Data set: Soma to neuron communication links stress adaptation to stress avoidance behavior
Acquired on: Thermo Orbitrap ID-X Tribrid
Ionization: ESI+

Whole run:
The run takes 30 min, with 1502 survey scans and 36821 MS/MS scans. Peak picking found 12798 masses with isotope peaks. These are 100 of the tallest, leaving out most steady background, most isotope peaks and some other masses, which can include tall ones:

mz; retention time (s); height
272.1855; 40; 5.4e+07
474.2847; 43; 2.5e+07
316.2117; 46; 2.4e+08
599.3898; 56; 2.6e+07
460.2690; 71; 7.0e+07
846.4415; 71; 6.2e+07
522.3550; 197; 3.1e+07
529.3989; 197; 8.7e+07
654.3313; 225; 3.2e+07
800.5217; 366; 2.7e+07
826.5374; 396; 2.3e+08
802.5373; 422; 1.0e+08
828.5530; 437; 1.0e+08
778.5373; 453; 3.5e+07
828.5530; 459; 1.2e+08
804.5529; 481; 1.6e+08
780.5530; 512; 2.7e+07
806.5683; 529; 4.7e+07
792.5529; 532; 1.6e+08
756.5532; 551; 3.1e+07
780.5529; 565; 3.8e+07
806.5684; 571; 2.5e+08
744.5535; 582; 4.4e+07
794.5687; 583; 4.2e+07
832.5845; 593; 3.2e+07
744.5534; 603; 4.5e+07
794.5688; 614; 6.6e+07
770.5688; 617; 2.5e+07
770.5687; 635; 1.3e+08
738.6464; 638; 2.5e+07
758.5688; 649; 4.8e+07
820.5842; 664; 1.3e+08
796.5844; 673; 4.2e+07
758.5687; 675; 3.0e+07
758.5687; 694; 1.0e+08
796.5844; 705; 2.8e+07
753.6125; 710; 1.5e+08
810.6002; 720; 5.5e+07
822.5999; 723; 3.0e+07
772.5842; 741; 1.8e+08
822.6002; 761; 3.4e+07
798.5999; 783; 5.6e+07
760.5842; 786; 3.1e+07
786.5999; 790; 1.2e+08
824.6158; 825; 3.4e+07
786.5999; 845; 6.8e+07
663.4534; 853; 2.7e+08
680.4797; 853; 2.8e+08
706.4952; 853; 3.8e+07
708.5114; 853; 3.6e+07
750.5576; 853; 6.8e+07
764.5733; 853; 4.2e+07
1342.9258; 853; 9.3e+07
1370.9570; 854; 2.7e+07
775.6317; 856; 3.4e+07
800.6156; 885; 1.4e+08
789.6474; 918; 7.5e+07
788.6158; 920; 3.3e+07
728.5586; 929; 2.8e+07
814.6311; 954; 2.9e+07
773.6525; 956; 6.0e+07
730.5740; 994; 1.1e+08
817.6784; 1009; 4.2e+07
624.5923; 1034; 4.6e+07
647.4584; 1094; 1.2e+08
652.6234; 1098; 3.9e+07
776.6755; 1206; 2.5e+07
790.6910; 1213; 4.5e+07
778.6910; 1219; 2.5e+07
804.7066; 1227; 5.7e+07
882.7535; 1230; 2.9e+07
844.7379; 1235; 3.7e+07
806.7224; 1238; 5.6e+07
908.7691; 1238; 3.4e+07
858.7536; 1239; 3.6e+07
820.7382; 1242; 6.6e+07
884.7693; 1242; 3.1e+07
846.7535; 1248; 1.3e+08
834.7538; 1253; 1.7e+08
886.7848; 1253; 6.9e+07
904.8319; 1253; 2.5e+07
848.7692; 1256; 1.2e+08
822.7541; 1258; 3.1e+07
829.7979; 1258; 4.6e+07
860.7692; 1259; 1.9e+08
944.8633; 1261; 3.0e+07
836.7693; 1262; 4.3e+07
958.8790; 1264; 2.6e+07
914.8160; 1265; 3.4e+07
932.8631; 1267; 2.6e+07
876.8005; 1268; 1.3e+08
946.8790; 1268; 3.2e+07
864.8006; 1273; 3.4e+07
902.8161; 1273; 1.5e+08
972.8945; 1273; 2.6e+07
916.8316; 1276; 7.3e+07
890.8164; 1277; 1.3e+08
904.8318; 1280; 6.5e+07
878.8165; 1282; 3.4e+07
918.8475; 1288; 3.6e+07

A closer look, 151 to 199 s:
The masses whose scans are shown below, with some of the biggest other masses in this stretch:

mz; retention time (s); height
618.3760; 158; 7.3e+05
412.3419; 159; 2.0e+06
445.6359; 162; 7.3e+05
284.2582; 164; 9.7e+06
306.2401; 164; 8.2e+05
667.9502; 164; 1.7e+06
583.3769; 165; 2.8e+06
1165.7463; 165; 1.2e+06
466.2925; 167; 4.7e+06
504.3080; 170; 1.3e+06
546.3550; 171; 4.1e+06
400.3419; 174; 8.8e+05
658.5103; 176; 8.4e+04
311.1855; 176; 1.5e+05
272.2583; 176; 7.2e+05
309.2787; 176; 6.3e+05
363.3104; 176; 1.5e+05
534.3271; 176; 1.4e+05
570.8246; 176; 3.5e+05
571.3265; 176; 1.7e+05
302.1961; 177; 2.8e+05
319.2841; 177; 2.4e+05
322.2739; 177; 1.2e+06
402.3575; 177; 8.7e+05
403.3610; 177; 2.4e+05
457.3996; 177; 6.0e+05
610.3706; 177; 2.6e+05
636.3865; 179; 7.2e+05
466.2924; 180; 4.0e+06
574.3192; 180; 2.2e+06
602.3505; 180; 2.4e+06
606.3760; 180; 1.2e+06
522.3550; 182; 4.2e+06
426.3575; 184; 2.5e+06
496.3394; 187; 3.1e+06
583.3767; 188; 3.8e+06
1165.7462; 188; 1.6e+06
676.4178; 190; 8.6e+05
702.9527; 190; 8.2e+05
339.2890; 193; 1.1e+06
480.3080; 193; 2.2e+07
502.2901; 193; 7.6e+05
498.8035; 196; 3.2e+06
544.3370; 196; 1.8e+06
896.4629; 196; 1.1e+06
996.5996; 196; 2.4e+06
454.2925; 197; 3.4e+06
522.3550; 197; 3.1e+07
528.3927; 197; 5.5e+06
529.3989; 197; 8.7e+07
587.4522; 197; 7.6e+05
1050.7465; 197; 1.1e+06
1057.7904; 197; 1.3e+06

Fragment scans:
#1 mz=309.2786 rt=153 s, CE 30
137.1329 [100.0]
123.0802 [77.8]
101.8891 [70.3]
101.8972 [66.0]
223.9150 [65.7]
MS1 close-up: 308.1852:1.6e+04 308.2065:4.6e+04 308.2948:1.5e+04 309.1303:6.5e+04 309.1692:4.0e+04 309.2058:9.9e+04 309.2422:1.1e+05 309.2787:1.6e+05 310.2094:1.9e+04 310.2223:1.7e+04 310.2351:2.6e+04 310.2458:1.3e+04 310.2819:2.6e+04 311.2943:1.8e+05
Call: Composition C20H37O2+; not identified further. Much of the strong signal is not assigned to this ion. The spectrum may be mixed.

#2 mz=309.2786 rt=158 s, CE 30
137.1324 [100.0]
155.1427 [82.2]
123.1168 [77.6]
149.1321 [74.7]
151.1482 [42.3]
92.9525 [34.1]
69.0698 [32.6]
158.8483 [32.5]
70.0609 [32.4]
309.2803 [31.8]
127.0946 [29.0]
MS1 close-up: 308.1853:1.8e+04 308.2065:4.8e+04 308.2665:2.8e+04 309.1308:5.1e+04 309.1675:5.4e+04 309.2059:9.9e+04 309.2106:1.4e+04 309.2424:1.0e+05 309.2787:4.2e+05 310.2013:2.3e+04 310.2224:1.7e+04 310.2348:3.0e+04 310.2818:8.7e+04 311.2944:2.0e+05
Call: Composition C20H37O2+; not identified further. Confidence 0.99.
Peaks: m/z 309.2803 C20H37O2+ precursor; m/z 155.1427 C10H19O+; m/z 151.1482 C11H19+; m/z 149.1321 C11H17+; m/z 137.1324 C10H17+; m/z 123.1168 C9H15+; m/z 69.0698 C5H9+

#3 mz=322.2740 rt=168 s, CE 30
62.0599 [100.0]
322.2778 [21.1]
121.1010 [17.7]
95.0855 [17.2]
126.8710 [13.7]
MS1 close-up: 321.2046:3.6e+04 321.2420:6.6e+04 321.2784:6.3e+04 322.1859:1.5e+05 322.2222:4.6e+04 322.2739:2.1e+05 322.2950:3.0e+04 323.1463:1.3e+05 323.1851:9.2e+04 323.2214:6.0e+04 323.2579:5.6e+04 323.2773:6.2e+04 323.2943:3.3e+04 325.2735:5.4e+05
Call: Tentatively the lipid NAE 18:3 (C20H35NO2, [M+H]+). Confidence 0.62. The spectrum may be mixed.
Peaks: m/z 121.1010 C9H13+; m/z 95.0855 C7H11+; m/z 62.0599 C2H8NO+

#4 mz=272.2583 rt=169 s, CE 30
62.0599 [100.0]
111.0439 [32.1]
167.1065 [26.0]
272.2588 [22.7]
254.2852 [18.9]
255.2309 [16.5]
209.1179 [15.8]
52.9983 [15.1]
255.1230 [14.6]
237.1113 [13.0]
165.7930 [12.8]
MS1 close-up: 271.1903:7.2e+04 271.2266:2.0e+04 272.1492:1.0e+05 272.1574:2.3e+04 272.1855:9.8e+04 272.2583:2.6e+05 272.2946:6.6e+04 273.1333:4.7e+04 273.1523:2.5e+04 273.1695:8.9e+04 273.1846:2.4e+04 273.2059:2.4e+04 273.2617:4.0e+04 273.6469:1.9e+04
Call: Likely Myristoyl Ethanolamide, CCCCCCCCCCCCCC(=O)NCCO or a close isomer (C16H33NO2, [M+H]+). The spectrum may be mixed.

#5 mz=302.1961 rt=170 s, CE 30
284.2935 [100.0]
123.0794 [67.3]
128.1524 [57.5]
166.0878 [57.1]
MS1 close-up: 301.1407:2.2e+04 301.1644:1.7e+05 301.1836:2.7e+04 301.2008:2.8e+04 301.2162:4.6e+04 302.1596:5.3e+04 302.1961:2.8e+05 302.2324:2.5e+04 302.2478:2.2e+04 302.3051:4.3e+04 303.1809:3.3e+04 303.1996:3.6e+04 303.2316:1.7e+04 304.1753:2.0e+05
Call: Tentative composition C15H28NO5+. This scan alone may not settle the call. Much of the strong signal is not assigned to this ion.

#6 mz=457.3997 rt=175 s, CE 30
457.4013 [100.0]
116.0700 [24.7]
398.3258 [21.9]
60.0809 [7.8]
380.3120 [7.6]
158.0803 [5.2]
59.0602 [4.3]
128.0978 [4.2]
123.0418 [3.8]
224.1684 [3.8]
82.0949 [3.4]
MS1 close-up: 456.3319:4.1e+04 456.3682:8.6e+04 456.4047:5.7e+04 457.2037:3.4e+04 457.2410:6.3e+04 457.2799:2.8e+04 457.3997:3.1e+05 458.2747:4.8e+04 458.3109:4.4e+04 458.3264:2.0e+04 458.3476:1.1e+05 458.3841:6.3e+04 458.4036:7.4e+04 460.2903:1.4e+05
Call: Composition C26H53N2O4+; not identified further. This scan alone may not settle the call. Confidence 0.97.
Peaks: m/z 457.4013 C26H53N2O4+ precursor; m/z 398.3258 C23H44NO4+ (loss of C3H9N); m/z 158.0803 C7H12NO3+; m/z 116.0700 C5H10NO2+; m/z 60.0809 C3H10N+; m/z 59.0602 C2H7N2+

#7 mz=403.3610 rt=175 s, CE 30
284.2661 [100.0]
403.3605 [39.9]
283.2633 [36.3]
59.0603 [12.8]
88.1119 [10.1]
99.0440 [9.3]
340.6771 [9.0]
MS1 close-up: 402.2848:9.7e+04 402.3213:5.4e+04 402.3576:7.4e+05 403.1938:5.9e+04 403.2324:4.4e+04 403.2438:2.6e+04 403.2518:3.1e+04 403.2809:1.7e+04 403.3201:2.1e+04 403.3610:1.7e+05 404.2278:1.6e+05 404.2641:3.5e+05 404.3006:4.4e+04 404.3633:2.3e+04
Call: Tentative composition C23H48NO4+. The selected precursor is its M+1 isotope peak. The spectrum may be mixed.

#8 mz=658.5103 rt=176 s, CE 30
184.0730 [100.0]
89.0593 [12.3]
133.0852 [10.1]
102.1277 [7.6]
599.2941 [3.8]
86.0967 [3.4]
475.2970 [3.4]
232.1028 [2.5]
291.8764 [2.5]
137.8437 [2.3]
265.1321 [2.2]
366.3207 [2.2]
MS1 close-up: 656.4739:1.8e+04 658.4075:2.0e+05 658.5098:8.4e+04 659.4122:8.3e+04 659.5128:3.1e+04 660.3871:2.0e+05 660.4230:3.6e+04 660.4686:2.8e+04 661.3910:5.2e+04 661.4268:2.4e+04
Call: Fragments with one fitting formula: 133.0852 C6H13O3+, 102.1277 C6H16N+, 89.0593 C4H9O2+. No formula scored well. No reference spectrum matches. The spectrum may be mixed.

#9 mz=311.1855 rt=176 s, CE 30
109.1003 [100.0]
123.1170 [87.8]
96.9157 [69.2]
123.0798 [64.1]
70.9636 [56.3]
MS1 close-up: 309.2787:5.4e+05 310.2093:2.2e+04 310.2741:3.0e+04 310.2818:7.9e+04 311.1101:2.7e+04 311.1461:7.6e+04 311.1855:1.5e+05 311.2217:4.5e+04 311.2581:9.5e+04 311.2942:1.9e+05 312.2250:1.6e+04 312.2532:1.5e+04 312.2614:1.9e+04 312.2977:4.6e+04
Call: Tentative composition C17H27O5+. This scan alone may not settle the call. Confidence 0.77. The spectrum may be mixed.
Peaks: m/z 123.1170 C9H15+; m/z 123.0798 C8H11O+; m/z 109.1003 C8H13+

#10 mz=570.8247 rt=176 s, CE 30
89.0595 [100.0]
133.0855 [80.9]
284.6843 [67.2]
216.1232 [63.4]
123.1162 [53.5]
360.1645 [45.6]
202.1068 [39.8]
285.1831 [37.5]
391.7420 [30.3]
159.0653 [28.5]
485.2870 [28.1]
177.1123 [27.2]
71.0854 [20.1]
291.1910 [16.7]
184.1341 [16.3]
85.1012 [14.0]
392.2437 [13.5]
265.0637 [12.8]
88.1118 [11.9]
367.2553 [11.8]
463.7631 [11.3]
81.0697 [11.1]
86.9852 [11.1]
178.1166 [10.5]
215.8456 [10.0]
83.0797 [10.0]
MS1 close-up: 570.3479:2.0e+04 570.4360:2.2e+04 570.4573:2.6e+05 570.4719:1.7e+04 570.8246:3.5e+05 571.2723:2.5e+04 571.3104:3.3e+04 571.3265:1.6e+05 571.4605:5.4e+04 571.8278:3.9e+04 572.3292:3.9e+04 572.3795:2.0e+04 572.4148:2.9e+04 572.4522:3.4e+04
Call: Fragments with one fitting formula: 159.0653 C7H11O4+, 133.0855 C6H13O3+, 123.1162 C9H15+, 89.0595 C4H9O2+, 88.1118 C5H14N+, 85.1012 C6H13+, 81.0697 C6H9+, 71.0854 C5H11+. Possible markers: 133.0855 (polyethylene glycol unit), 89.0595 (polyethylene glycol unit). No formula scored well. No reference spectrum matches. The spectrum may be mixed.

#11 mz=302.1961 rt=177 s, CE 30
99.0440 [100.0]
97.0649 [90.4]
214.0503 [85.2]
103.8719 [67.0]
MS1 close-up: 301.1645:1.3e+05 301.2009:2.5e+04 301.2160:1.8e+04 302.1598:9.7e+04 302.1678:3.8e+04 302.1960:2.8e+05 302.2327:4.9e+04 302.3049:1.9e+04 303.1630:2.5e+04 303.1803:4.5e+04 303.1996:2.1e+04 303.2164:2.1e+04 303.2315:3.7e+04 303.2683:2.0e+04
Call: Tentative composition C15H28NO5+. Confidence 0.85.
Peaks: m/z 99.0440 C5H7O2+; m/z 97.0649 C6H9O+

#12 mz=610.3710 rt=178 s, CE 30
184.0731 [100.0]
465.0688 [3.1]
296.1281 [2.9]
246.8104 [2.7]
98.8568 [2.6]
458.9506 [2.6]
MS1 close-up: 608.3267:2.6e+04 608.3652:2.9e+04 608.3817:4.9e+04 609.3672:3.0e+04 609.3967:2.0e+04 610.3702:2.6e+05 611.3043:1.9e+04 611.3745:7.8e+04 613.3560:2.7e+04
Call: Probably PC 21:1;O2, C29H56NO10P, as [M+H]+. Confidence 0.74.
Peaks: m/z 184.0731 C5H15NO4P+

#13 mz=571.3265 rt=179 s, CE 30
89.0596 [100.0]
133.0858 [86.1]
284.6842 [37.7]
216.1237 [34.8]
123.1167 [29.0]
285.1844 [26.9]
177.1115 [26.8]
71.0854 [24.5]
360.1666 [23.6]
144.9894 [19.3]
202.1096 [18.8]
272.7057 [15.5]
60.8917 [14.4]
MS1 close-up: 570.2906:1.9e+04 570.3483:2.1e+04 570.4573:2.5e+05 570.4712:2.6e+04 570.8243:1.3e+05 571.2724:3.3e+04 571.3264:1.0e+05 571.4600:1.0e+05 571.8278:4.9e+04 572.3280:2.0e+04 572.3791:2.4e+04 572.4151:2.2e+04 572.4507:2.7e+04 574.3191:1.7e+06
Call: Fragments with one fitting formula: 133.0858 C6H13O3+, 123.1167 C9H15+, 89.0596 C4H9O2+, 71.0854 C5H11+. Possible markers: 133.0858 (polyethylene glycol unit), 89.0596 (polyethylene glycol unit). No formula scored well. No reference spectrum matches. The spectrum may be mixed.

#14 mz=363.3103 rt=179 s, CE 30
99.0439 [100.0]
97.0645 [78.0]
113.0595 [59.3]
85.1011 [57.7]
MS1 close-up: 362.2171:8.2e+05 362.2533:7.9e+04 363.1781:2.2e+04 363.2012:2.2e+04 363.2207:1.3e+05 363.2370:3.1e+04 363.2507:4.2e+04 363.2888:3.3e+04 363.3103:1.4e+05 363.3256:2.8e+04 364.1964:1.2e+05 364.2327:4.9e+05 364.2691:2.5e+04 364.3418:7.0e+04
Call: [M+H]+ of C20H42O5; a weak lead is 3,6,9,12-Tetraoxatetracosan-1-ol, CCCCCCCCCCCCOCCOCCOCCOCCO or something close to it. Confidence 0.63. Class: Organooxygen compounds. This scan alone may not settle the call. The spectrum may be mixed.
Candidates for C20H42O5 [M+H]+, with the chance of each: 3,6,9,12-Tetraoxatetracosan-1-ol, CCCCCCCCCCCCOCCOCCOCCOCCO: 25%; not listed: 75%
Peaks: m/z 113.0595 C6H9O2+; m/z 99.0439 C5H7O2+; m/z 97.0645 C6H9O+; m/z 85.1011 C6H13+

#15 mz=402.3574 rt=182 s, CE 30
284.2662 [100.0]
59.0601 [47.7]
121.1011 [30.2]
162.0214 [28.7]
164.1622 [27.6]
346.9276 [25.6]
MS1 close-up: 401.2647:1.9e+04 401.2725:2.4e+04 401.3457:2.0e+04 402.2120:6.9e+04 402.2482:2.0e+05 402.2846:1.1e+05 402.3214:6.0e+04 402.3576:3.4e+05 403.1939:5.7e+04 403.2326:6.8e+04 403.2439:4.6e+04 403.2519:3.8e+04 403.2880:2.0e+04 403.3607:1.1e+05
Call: Composition C23H48NO4+; not identified further. This scan alone may not settle the call. Much of the strong signal is not assigned to this ion. The spectrum may be mixed.

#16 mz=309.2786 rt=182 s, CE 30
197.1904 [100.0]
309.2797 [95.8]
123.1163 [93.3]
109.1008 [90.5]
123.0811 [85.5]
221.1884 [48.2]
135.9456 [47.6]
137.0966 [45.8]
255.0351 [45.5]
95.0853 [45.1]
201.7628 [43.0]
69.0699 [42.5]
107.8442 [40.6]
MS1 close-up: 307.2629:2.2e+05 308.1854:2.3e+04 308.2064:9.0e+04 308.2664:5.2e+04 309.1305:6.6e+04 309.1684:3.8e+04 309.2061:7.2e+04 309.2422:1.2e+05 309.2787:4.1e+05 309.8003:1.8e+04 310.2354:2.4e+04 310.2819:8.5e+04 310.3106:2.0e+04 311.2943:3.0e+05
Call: Tentative composition C20H37O2+. Confidence 0.81.
Candidates for C20H36O2 [M+H]+, with the chance of each: CCCC1(C)COC(C)(CCC2C(C)=CCCC2(C)C)OC1: 14%; CC1=C(CCC(C)CCCC(C)CC(=O)O)C(C)(C)CCC1: 12%; 3-methylbutyl (3S,6E)-3,7,11-trimethyldodeca-6,10-dienoate, CC(C)=CCCC(C)=CCCC(C)CC(=O)OCCC(C)C: 5%; not listed: 69%
Peaks: m/z 309.2797 C20H37O2+ precursor; m/z 197.1904 C13H25O+; m/z 137.0966 C9H13O+; m/z 123.1163 C9H15+; m/z 123.0811 C8H11O+; m/z 109.1008 C8H13+; m/z 95.0853 C7H11+; m/z 69.0699 C5H9+

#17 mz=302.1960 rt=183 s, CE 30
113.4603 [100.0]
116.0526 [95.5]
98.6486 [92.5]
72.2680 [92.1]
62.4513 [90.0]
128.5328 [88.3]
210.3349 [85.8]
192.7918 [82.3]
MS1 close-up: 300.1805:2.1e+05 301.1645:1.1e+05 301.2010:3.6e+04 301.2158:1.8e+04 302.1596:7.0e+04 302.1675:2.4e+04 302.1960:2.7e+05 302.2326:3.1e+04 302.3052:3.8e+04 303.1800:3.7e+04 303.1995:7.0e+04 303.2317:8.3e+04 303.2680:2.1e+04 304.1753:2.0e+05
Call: Tentative composition C15H28NO5+. This scan alone may not settle the call. Much of the strong signal is not assigned to this ion.

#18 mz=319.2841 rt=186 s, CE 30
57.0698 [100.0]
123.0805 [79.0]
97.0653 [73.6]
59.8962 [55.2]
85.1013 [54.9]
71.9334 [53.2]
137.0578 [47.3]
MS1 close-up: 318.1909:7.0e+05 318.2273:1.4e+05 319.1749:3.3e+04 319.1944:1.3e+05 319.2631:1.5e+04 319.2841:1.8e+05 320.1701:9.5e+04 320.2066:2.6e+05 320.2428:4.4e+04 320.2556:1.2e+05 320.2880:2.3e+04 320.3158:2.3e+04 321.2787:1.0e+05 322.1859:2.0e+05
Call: Tentative composition C18H39O4+. Confidence 0.65.
Peaks: m/z 123.0805 C8H11O+; m/z 97.0653 C6H9O+; m/z 85.1013 C6H13+; m/z 57.0698 C4H9+

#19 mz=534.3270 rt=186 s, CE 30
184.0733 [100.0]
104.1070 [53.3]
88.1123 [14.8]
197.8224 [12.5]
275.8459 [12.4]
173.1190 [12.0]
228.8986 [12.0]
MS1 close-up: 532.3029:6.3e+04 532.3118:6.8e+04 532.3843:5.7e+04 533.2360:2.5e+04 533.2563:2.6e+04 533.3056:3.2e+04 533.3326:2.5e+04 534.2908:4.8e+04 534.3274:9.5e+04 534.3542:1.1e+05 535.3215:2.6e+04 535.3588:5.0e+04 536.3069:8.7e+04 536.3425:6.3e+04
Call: Fragments with one fitting formula: 104.1070 C5H14NO+, 88.1123 C5H14N+. Possible markers: 104.1070 (choline). No formula scored well. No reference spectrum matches. The spectrum may be mixed.

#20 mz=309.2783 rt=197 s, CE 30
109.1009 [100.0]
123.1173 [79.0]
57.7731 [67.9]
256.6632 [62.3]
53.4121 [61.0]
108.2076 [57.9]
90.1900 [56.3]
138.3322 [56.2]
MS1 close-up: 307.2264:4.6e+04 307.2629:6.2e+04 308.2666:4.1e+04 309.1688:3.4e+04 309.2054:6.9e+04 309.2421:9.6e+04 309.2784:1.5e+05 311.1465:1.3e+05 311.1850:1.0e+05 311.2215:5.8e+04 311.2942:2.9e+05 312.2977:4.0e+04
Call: Composition C20H37O2+; not identified further. This scan alone may not settle the call. Much of the strong signal is not assigned to this ion. The spectrum may be mixed.

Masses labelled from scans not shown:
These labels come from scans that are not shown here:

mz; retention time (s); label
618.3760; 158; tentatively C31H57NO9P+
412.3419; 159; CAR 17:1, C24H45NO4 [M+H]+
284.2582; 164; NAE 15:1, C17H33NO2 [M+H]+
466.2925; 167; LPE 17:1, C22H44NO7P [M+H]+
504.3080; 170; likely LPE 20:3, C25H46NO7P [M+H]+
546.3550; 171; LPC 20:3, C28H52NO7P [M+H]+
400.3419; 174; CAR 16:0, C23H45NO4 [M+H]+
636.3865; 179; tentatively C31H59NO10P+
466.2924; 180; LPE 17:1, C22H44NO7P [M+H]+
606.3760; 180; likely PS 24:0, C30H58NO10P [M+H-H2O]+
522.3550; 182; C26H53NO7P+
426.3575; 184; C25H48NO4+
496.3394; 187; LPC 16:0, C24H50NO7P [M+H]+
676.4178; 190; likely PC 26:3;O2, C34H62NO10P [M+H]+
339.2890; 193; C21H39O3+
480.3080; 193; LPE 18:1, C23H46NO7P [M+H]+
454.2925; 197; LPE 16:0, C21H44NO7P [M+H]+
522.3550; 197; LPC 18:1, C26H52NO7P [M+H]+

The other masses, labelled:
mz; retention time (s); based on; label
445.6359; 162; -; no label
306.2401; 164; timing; probably [M+Na]+ of the molecule that gives 284.2582 (NAE 15:1)
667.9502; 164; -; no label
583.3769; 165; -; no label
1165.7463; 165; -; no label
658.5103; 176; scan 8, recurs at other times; no label (perhaps background, or a peak's tail)
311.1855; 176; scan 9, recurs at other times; tentatively C17H27O5+ (the spectrum may be mixed) (perhaps background, or a peak's tail)
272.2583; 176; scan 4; likely Myristoyl Ethanolamide or an isomer, C16H33NO2 [M+H]+ (the spectrum may be mixed)
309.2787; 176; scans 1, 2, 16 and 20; probably C20H37O2+ (the spectrum may be mixed)
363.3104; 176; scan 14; tentatively 3,6,9,12-Tetraoxatetracosan-1-ol or an isomer, C20H42O5 [M+H]+ (the spectrum may be mixed), usually a lab contaminant
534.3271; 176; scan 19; no label
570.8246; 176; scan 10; no label
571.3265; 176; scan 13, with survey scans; probably an isotope peak of 570.8246
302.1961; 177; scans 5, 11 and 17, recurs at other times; tentatively C15H28NO5+ (the spectrum may be mixed) (perhaps background, or a peak's tail)
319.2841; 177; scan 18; tentatively C18H39O4+
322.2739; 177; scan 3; tentatively NAE 18:3, C20H35NO2 [M+H]+ (the spectrum may be mixed)
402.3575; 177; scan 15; probably C23H48NO4+ (the spectrum may be mixed)
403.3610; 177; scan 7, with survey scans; probably an isotope peak of 402.3575
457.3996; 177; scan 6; probably C26H53N2O4+
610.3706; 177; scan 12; likely PC 21:1;O2, C29H56NO10P [M+H]+
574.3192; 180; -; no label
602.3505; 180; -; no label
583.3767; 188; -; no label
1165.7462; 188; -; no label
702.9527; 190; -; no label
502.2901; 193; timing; probably [M+Na]+ of the molecule that gives 480.3080 (LPE 18:1)
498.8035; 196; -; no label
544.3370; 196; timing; probably [M+Na]+ of the molecule that gives 522.3550 (LPC 18:1)
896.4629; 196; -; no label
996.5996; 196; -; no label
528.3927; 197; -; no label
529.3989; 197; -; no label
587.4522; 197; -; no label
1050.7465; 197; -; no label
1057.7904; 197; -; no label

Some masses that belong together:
- At 164 s, 2 masses probably come from one molecule, NAE 15:1 (C17H33NO2): 284.2582 [M+H]+ and 306.2401 [M+Na]+.
- At 193 s, 2 masses probably come from one molecule, LPE 18:1 (C23H46NO7P): 480.3080 [M+H]+ and 502.2901 [M+Na]+.
- At 197 s, 2 masses probably come from one molecule, LPC 18:1 (C26H52NO7P): 522.3550 [M+H]+ and 544.3370 [M+Na]+.